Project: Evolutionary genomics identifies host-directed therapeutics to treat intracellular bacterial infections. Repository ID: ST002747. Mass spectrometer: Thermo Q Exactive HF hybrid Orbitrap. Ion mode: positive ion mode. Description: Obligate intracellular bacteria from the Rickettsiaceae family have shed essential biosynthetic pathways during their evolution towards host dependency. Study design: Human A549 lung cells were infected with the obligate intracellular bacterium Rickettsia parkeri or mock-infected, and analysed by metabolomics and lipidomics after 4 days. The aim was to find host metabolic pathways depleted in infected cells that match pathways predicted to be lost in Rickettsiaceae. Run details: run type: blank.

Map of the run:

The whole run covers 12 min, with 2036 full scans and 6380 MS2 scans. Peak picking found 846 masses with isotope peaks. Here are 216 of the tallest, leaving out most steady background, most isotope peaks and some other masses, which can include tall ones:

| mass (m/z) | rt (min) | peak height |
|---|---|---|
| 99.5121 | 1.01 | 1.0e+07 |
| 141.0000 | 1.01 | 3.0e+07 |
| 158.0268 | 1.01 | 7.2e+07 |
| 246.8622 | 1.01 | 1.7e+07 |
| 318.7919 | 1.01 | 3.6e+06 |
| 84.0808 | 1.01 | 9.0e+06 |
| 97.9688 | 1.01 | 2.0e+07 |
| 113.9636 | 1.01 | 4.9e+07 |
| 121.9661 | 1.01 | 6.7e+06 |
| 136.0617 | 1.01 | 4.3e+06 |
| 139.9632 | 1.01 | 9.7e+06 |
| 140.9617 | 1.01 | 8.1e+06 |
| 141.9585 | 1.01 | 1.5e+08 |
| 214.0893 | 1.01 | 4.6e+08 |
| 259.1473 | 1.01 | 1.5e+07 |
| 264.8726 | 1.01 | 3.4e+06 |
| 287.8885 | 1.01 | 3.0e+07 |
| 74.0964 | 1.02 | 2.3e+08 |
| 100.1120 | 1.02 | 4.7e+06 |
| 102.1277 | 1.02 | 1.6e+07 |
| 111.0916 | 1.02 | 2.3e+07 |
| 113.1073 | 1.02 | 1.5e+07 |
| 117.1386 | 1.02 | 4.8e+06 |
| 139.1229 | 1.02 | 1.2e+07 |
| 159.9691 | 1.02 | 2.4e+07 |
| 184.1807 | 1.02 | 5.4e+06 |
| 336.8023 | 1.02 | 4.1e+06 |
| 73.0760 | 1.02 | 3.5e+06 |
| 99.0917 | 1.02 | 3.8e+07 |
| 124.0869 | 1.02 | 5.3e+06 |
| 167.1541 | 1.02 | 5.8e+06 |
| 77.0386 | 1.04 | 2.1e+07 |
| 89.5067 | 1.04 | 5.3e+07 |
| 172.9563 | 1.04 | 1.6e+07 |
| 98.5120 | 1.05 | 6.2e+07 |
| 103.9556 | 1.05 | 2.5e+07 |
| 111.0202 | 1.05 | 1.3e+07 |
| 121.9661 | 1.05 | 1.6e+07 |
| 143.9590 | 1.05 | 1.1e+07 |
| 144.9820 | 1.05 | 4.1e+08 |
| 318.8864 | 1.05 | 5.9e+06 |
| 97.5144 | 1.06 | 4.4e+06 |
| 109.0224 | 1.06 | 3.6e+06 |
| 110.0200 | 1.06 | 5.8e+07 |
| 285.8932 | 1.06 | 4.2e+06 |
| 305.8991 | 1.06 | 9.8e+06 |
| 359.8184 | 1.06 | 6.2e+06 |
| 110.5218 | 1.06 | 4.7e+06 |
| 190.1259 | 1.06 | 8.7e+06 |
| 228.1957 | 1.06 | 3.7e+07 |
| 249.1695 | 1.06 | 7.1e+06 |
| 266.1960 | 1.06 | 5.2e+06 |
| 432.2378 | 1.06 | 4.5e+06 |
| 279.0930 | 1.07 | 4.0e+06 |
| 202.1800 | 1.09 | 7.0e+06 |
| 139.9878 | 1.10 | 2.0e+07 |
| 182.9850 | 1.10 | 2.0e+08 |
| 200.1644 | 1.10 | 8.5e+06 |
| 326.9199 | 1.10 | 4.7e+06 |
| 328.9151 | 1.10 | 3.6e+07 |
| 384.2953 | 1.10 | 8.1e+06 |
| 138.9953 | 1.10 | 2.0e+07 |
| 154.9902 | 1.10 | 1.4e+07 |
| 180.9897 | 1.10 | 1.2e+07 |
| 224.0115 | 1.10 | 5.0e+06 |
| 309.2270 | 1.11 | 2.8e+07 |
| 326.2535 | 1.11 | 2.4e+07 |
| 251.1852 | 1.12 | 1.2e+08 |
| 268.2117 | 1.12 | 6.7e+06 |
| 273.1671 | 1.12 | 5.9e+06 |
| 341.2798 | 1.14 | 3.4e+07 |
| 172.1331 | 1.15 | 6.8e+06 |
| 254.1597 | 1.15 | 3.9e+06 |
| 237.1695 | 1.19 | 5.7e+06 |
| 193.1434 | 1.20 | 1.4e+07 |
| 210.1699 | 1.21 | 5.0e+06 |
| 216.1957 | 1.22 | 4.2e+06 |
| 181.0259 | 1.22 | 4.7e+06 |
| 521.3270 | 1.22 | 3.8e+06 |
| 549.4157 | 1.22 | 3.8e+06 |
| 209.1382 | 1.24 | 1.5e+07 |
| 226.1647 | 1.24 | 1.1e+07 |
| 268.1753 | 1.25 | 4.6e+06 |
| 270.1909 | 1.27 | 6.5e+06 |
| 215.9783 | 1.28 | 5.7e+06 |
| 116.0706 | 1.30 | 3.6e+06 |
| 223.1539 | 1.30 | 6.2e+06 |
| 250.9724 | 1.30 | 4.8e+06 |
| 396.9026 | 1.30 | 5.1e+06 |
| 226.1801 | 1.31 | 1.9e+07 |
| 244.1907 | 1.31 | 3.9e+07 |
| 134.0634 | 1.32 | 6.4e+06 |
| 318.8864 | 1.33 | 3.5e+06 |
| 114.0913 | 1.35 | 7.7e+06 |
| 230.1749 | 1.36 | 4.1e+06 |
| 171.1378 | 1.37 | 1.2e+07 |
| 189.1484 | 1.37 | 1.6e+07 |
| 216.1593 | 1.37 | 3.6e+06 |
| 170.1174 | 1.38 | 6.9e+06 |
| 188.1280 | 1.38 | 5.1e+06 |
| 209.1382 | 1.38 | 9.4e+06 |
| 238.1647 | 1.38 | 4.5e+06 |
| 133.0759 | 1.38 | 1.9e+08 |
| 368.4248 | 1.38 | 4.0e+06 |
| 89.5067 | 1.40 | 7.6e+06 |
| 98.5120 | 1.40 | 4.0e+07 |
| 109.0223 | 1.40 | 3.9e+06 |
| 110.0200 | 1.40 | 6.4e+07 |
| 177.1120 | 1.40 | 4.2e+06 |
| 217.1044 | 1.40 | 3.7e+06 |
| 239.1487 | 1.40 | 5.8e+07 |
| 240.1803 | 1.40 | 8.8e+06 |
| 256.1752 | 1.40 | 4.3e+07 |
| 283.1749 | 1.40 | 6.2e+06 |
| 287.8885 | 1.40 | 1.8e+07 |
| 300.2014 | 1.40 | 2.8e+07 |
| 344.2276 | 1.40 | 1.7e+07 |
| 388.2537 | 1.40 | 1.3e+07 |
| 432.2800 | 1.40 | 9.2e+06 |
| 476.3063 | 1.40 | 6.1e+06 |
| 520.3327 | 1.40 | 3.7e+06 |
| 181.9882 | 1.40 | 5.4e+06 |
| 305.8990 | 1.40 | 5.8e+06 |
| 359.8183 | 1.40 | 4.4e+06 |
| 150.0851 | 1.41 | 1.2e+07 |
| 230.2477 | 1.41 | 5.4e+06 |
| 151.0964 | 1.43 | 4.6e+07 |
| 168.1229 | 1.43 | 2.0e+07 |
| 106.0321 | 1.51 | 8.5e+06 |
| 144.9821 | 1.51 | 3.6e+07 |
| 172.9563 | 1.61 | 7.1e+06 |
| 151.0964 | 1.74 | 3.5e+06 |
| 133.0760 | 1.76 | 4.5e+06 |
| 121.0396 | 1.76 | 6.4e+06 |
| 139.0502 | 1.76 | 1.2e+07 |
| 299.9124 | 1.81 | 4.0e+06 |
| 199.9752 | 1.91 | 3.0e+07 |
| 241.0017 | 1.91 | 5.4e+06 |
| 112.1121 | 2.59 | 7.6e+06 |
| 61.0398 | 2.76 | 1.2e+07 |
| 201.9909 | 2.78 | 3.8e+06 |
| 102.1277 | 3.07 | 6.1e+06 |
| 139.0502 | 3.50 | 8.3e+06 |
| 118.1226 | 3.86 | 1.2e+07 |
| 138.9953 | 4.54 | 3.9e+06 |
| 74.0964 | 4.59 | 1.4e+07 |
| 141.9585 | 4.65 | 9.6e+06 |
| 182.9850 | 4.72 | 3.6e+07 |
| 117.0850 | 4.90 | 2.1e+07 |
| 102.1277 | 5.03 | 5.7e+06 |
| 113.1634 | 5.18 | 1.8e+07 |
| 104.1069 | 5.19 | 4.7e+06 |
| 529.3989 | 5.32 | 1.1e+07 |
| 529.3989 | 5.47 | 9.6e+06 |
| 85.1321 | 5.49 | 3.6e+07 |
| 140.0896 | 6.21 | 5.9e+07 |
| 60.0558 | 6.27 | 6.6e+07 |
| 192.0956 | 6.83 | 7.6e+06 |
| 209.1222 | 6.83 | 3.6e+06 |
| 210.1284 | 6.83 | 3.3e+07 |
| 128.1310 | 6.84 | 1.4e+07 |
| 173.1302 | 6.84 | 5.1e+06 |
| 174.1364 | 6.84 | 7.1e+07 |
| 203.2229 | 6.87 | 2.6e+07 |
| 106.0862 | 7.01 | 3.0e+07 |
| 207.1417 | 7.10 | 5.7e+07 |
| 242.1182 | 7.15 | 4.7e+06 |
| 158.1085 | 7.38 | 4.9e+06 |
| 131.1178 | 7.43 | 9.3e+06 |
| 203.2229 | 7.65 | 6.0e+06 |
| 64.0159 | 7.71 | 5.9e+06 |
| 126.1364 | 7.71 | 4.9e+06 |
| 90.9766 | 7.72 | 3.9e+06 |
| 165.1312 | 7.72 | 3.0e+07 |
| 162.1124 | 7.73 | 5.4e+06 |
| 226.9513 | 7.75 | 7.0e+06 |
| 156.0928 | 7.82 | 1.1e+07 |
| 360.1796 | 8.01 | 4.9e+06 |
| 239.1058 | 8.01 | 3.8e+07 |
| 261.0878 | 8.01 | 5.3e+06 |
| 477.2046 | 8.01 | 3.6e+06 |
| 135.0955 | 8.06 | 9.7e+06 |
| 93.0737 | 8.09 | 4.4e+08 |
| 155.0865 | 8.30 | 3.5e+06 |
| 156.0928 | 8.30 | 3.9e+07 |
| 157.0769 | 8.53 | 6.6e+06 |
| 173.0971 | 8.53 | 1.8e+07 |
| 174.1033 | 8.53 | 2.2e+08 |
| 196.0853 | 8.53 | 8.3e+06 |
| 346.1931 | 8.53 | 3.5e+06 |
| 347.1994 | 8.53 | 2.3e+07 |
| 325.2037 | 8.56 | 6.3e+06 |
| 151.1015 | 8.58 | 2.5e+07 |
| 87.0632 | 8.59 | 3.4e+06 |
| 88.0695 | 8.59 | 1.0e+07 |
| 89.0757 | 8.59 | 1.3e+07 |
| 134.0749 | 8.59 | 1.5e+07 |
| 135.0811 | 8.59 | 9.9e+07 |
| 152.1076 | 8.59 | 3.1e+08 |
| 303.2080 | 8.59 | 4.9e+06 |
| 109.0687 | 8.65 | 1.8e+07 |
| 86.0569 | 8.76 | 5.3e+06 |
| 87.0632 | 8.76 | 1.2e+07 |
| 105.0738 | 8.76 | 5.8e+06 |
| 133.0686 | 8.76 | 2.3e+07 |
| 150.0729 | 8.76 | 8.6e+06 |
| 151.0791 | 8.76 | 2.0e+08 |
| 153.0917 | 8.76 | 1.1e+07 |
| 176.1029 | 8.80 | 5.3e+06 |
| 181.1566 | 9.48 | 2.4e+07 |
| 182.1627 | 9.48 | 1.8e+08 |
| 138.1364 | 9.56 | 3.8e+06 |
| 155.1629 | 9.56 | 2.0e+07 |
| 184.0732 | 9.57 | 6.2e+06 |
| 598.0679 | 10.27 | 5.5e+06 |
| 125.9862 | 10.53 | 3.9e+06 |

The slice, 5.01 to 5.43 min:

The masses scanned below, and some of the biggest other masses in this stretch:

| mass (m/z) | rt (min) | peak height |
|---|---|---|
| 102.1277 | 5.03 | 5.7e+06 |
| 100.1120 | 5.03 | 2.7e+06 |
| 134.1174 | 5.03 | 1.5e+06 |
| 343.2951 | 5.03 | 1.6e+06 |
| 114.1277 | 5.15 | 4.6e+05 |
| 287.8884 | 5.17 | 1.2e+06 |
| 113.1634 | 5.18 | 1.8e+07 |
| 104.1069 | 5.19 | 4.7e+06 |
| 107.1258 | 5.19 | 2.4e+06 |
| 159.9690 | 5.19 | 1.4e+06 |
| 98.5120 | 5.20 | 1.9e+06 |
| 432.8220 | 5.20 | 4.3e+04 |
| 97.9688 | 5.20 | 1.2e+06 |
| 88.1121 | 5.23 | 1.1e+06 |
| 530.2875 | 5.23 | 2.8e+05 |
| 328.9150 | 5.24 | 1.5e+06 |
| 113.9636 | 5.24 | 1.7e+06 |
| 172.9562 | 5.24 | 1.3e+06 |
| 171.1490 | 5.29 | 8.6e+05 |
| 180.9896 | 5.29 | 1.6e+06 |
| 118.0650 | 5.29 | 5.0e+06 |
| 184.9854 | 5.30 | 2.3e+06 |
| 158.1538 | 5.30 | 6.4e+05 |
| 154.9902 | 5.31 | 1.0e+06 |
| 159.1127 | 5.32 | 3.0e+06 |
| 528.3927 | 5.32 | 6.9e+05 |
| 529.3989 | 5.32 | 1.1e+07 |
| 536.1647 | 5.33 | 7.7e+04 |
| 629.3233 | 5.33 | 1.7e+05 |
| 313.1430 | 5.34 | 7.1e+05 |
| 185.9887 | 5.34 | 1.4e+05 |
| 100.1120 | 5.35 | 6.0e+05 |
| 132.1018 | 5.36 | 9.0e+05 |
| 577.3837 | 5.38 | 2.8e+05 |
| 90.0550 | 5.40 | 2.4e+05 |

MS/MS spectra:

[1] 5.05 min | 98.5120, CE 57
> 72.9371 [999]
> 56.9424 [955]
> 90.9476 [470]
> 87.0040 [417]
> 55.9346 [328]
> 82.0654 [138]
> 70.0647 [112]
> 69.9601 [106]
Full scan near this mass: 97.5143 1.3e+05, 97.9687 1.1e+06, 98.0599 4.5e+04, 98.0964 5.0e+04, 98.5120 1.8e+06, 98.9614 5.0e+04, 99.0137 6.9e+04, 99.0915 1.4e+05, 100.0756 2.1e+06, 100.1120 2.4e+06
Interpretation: Unknown.

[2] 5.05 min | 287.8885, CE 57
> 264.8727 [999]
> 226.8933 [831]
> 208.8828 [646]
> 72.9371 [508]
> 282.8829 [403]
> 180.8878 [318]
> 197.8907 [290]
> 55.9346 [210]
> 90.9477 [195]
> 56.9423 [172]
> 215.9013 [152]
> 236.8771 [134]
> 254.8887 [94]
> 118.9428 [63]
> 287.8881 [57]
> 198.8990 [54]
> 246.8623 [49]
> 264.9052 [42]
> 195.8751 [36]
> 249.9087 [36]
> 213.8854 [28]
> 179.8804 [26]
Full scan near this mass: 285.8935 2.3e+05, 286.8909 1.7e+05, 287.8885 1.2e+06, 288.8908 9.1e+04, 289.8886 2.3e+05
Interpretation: Likely inorganic or metal-containing ion. (p = 0.80)

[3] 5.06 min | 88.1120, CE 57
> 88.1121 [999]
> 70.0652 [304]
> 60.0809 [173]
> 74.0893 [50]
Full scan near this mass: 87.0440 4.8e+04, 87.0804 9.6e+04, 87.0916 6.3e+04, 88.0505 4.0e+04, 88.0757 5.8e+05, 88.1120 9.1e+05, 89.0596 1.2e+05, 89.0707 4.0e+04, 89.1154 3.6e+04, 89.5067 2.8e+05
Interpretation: Composition C5H14N+; not identified further. A better scan would help confirm this.

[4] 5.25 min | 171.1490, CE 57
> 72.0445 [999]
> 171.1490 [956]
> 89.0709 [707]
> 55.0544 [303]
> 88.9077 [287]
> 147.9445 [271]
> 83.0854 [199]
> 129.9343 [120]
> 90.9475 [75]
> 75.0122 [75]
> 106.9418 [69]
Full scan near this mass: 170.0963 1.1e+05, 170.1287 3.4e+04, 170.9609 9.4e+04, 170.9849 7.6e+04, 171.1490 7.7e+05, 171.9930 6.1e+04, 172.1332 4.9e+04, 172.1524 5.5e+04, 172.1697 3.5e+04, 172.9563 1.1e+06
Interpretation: Likely 3-Cyclohexyl-1,1-dimethylurea, CN(C)C(=O)NC1CCCCC1 (C9H18N2O, [M+H]+). (p = 0.71).
Fragment ions: 55.0544 = C4H7+; 72.0445 = C3H6NO+; 83.0854 = C6H11+ from *C1CCCCC1; 89.0709 = C3H9N2O+; 171.1490 = precursor
Possible structures for C9H18N2O [M+H]+ (probability): 3-Cyclohexyl-1,1-dimethylurea, CN(C)C(=O)NC1CCCCC1: 0.71; none of these: 0.29

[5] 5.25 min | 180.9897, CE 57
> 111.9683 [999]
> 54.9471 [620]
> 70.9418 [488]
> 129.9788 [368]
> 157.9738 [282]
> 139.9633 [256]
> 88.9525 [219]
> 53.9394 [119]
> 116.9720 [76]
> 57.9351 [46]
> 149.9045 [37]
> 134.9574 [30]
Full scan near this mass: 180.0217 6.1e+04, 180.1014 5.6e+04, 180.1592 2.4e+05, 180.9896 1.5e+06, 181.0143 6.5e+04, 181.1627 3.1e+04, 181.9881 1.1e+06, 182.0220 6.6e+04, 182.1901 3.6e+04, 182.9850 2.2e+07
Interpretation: Likely inorganic or metal-containing ion. (p = 0.80)

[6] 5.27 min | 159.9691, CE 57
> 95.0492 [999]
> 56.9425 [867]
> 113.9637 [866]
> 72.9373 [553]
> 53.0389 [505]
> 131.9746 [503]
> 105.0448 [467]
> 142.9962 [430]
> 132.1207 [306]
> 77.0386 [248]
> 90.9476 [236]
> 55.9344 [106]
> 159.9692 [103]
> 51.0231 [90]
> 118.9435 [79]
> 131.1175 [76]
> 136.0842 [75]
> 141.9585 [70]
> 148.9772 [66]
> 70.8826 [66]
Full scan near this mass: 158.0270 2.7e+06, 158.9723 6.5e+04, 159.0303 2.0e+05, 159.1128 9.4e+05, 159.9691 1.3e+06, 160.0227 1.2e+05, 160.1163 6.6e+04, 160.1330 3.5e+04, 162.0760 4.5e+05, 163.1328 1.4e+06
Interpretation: Probably not a sample metabolite as such: iron adduct ion, FeC3H6NO3+. (p = 0.97)

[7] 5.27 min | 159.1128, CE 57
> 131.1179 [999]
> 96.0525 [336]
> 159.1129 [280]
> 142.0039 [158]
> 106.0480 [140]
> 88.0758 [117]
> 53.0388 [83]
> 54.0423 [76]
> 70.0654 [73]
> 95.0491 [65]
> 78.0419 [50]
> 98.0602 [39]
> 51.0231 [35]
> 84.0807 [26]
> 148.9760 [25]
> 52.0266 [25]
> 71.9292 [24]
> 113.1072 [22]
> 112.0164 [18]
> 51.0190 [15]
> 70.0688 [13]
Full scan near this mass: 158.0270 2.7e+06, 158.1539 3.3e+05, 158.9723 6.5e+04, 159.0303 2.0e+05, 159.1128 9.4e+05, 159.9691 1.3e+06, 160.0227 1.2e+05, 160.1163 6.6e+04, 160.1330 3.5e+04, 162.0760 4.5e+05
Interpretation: Likely 4-(2-hydroxyethyl)piperazine-1-carbaldehyde, O=CN1CCN(CCO)CC1 (C7H14N2O2, [M+H]+). (p = 0.72).
Fragment ions: 53.0388 = C4H5+; 70.0654 = C4H8N+; 88.0758 = C4H10NO+; 95.0491 = C6H7O+; 131.1179 = C6H15N2O+; 159.1129 = precursor
Possible structures for C7H14N2O2 [M+H]+ (probability): 4-(2-hydroxyethyl)piperazine-1-carbaldehyde, O=CN1CCN(CCO)CC1: 0.72; 1-(2-hydroxyethyl)-3-methylpiperazin-2-one, CC1NCCN(CCO)C1=O: 0.06; none of these: 0.22

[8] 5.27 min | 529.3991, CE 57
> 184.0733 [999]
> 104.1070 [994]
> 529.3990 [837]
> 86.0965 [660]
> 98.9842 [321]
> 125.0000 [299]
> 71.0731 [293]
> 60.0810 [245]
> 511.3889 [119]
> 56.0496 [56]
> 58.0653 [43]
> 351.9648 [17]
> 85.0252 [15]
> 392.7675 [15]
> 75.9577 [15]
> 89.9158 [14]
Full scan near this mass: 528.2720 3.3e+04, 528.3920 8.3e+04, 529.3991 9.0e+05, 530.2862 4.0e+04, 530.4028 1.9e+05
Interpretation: Precursor loses H2O to 511.3889. Small ions: 104.1070 C5H14NO+, 86.0965 C5H12N+, 60.0810 C3H10N+, 56.0496 C3H6N+. Possible markers: 104.1070 (choline).

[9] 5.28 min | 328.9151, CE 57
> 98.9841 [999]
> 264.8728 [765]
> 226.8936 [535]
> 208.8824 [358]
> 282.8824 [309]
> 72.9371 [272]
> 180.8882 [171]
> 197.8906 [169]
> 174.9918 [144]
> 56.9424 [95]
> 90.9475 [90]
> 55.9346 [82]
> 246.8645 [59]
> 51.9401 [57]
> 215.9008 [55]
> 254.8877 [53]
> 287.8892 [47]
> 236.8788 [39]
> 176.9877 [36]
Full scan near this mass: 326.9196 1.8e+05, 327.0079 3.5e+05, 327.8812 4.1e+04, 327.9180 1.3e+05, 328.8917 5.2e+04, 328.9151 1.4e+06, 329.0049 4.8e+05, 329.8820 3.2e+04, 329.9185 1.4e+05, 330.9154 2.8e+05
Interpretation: Likely inorganic or metal-containing ion. (p = 0.80)

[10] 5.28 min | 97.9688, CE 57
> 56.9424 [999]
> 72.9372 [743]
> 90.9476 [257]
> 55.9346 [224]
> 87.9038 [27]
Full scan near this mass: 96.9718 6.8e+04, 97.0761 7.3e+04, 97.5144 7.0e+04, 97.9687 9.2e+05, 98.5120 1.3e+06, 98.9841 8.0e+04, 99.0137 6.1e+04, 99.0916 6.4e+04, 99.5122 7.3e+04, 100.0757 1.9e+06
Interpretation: Likely inorganic or metal-containing ion. (p = 0.80)

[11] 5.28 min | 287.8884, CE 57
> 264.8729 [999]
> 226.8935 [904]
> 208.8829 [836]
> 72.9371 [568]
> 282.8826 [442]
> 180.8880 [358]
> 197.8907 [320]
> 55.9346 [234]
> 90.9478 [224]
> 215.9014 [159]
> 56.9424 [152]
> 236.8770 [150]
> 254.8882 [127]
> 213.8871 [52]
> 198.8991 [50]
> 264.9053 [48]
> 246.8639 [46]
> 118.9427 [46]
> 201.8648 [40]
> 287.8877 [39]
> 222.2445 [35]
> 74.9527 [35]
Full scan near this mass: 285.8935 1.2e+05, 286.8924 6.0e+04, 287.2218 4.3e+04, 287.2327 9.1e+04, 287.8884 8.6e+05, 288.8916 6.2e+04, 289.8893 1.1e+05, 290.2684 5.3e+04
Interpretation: Likely inorganic or metal-containing ion. (p = 0.80)

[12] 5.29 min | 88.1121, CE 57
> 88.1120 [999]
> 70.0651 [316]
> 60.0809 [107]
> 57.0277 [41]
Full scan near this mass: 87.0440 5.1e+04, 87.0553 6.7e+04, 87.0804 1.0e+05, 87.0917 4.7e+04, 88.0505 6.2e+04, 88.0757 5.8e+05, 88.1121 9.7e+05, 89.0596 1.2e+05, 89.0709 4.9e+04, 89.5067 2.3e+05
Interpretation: Composition C5H14N+; not identified further. A better scan would help confirm this.

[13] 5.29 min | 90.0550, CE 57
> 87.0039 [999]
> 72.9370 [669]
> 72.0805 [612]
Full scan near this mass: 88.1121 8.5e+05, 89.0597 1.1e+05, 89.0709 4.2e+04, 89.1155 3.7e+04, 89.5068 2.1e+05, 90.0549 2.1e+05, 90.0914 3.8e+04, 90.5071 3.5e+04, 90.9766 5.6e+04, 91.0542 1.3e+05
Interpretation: Ion formula probably C3H8NO2+. Much of the strong signal is not assigned to this ion.

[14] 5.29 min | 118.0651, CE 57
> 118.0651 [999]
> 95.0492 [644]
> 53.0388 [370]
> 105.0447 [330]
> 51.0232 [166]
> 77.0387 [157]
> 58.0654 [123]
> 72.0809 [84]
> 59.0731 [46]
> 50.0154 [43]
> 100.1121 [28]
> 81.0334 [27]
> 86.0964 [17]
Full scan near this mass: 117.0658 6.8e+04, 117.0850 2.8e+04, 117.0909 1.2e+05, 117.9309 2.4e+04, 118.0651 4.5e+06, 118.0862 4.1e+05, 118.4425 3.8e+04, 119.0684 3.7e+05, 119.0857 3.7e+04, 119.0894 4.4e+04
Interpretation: Composition C8H8N+; not identified further.

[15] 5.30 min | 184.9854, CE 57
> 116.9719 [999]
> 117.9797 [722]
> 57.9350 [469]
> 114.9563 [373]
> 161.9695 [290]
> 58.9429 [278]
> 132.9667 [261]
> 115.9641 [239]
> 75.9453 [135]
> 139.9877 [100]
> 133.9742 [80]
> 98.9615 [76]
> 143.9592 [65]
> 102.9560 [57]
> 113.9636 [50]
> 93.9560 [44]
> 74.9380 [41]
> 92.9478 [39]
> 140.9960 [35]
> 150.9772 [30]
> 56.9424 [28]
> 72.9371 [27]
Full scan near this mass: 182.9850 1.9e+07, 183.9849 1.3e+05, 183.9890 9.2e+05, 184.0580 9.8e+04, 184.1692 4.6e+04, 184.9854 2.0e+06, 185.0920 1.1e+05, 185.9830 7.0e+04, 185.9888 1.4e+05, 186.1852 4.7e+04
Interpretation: Likely inorganic or metal-containing ion. (p = 0.80)

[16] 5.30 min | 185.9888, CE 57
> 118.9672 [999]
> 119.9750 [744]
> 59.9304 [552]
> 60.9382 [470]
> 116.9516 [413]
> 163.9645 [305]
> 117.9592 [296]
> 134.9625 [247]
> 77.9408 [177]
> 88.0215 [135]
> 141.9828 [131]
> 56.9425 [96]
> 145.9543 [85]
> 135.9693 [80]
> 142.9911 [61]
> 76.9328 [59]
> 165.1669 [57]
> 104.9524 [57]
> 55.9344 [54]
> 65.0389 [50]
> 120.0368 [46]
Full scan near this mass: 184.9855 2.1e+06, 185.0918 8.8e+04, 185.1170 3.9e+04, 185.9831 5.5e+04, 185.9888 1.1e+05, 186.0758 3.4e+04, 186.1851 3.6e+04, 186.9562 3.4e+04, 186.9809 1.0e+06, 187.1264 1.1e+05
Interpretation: Likely inorganic or metal-containing ion. (p = 0.80) The spectrum may be mixed.

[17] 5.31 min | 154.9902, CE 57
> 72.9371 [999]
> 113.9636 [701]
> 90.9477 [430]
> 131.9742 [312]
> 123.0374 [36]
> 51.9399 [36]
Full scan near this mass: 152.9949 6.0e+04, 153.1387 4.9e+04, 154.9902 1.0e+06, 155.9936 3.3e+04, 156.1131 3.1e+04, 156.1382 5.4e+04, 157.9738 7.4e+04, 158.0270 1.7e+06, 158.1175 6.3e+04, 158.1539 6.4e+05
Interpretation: Likely inorganic or metal-containing ion. (p = 0.80)

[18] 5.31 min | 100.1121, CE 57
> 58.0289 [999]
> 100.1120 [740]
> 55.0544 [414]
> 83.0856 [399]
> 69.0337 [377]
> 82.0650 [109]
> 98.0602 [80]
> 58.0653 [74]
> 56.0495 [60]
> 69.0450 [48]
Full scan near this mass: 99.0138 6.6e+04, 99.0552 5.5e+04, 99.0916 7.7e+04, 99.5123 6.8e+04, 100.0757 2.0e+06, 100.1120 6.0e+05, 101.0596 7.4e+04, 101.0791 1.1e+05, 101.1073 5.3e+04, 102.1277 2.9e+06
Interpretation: Composition C6H14N+; not identified further. A better scan would help confirm this. The spectrum may be mixed.

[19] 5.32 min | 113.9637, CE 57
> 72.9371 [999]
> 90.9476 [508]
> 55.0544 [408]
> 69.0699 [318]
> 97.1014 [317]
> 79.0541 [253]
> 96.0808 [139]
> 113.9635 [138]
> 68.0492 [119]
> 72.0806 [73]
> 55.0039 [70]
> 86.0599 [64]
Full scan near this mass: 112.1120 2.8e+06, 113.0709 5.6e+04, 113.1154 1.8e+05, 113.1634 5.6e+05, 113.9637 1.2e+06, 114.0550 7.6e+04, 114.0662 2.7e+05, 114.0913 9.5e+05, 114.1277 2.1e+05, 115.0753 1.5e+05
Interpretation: Probably not a sample metabolite as such: iron adduct ion, FeC2H4NO+. (p = 0.97) The spectrum may be mixed.

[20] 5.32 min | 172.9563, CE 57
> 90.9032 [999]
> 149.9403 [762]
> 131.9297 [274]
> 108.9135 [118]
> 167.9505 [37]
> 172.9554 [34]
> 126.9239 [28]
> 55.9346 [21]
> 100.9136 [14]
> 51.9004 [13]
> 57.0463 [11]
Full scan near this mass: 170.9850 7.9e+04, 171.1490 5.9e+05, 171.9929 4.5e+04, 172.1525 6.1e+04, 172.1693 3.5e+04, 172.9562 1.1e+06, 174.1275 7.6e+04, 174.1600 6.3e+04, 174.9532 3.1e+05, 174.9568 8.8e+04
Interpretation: Likely inorganic or metal-containing ion. (p = 0.80)

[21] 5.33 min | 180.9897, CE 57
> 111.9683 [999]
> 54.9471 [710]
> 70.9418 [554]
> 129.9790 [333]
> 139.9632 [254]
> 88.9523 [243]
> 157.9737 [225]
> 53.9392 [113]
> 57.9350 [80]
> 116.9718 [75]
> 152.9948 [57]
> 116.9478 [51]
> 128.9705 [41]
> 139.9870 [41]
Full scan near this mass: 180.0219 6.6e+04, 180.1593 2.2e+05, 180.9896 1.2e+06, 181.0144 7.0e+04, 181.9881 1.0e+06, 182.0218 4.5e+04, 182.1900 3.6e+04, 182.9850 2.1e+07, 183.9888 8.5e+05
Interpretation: Likely inorganic or metal-containing ion. (p = 0.80)

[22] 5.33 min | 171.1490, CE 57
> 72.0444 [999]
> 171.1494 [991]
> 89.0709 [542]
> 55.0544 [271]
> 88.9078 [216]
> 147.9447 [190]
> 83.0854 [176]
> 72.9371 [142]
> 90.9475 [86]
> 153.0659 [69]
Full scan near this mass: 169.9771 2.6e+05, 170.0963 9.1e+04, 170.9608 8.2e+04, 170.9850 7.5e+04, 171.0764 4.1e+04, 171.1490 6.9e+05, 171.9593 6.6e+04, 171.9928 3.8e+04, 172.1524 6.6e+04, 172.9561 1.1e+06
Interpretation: Likely 3-Cyclohexyl-1,1-dimethylurea, CN(C)C(=O)NC1CCCCC1 (C9H18N2O, [M+H]+). (p = 0.71).
Fragment ions: 55.0544 = C4H7+; 72.0444 = C3H6NO+; 83.0854 = C6H11+ from *C1CCCCC1; 89.0709 = C3H9N2O+; 171.1494 = precursor
Possible structures for C9H18N2O [M+H]+ (probability): 3-Cyclohexyl-1,1-dimethylurea, CN(C)C(=O)NC1CCCCC1: 0.71; none of these: 0.29

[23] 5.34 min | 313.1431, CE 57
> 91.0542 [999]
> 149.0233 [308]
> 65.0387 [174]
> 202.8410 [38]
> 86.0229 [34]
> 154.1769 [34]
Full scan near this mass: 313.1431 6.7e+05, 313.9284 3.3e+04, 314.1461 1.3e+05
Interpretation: [M+H]+ of C19H20O4; probably Benzyl butyl phthalate, CCCCOC(=O)c1ccccc1C(=O)OCc1ccccc1 or a near isomer. (p = 0.84).
Fragment ions: 65.0387 = C5H5+; 91.0542 = C7H7+; 149.0233 = C8H5O3+

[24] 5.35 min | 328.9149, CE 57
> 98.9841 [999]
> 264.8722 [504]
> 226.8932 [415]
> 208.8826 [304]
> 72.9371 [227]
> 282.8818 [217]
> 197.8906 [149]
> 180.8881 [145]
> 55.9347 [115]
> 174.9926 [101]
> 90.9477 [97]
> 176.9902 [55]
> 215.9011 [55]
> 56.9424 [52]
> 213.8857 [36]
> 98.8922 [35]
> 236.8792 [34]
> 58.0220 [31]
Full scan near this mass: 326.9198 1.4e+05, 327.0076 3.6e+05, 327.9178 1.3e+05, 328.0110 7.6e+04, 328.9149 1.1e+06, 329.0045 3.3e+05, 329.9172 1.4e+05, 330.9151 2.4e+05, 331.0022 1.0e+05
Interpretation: Likely inorganic or metal-containing ion. (p = 0.80)

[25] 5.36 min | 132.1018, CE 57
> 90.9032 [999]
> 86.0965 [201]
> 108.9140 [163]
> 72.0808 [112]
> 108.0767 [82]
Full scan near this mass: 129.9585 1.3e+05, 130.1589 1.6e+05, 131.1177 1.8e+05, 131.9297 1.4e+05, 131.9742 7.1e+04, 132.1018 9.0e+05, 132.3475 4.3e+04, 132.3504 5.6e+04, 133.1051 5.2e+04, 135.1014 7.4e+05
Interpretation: Likely formula C6H13NO2 ([M+H]+, ion C6H14NO2+). Much of the strong signal is not assigned to this ion.

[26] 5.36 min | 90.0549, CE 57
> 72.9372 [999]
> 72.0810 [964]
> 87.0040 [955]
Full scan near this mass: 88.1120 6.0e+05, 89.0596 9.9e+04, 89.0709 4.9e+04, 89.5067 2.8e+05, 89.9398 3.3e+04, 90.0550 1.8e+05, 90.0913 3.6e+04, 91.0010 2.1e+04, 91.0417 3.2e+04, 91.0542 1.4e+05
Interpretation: Ion formula probably C3H8NO2+. Much of the strong signal is not assigned to this ion.

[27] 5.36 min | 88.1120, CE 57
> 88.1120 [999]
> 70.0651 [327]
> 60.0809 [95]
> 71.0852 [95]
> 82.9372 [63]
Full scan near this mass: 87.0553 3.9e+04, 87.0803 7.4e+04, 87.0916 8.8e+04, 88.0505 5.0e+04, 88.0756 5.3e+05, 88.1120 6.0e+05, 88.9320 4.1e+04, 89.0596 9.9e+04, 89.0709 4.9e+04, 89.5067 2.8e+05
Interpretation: Composition C5H14N+; not identified further.

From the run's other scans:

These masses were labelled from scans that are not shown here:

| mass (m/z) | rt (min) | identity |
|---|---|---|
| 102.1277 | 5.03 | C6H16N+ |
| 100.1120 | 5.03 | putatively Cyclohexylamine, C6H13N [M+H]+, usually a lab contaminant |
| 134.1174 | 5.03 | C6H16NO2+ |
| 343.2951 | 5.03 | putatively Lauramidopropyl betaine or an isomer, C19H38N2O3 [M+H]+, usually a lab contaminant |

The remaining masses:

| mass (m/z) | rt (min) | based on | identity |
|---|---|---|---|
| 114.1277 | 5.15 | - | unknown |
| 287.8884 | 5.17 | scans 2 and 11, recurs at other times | probably an inorganic or metal-containing ion (perhaps background, or a peak's tail) |
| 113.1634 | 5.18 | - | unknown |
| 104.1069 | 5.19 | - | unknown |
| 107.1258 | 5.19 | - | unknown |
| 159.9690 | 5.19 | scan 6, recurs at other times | probably an iron adduct ion (perhaps background, or a peak's tail) |
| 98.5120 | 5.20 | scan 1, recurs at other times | unknown (perhaps background, or a peak's tail) |
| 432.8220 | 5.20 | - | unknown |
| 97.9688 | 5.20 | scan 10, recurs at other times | probably an inorganic or metal-containing ion (perhaps background, or a peak's tail) |
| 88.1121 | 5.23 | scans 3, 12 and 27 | probably C5H14N+ |
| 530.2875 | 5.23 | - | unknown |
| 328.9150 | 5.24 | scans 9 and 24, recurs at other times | probably an inorganic or metal-containing ion (perhaps background, or a peak's tail) |
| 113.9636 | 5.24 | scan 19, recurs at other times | probably an iron adduct ion (perhaps background, or a peak's tail) |
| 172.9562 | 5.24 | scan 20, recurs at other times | probably an inorganic or metal-containing ion (perhaps background, or a peak's tail) |
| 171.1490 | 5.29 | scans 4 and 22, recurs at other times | likely 3-Cyclohexyl-1,1-dimethylurea, C9H18N2O [M+H]+ (perhaps background, or a peak's tail) |
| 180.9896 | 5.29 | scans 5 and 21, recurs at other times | probably an inorganic or metal-containing ion (perhaps background, or a peak's tail) |
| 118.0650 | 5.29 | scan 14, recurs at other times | probably C8H8N+ (perhaps background, or a peak's tail) |
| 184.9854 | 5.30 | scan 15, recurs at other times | probably an inorganic or metal-containing ion (perhaps background, or a peak's tail) |
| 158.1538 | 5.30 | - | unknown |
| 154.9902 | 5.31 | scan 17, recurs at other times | probably an inorganic or metal-containing ion (perhaps background, or a peak's tail) |
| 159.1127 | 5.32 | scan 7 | likely 4-(2-hydroxyethyl)piperazine-1-carbaldehyde, C7H14N2O2 [M+H]+, usually a lab contaminant |
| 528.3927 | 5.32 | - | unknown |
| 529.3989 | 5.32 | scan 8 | unknown |
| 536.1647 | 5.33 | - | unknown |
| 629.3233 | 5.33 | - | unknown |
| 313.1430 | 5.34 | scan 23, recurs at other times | likely Benzyl butyl phthalate or an isomer, C19H20O4 [M+H]+, usually a lab contaminant (perhaps background, or a peak's tail) |
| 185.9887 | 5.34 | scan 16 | probably an inorganic or metal-containing ion |
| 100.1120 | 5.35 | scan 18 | probably C6H14N+ (the spectrum may be mixed) |
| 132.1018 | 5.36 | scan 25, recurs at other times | probably C6H13NO2 [M+H]+ (the spectrum may be mixed) (perhaps background, or a peak's tail) |
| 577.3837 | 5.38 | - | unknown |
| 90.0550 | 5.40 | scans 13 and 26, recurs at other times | tentatively C3H8NO2+ (the spectrum may be mixed) (perhaps background, or a peak's tail) |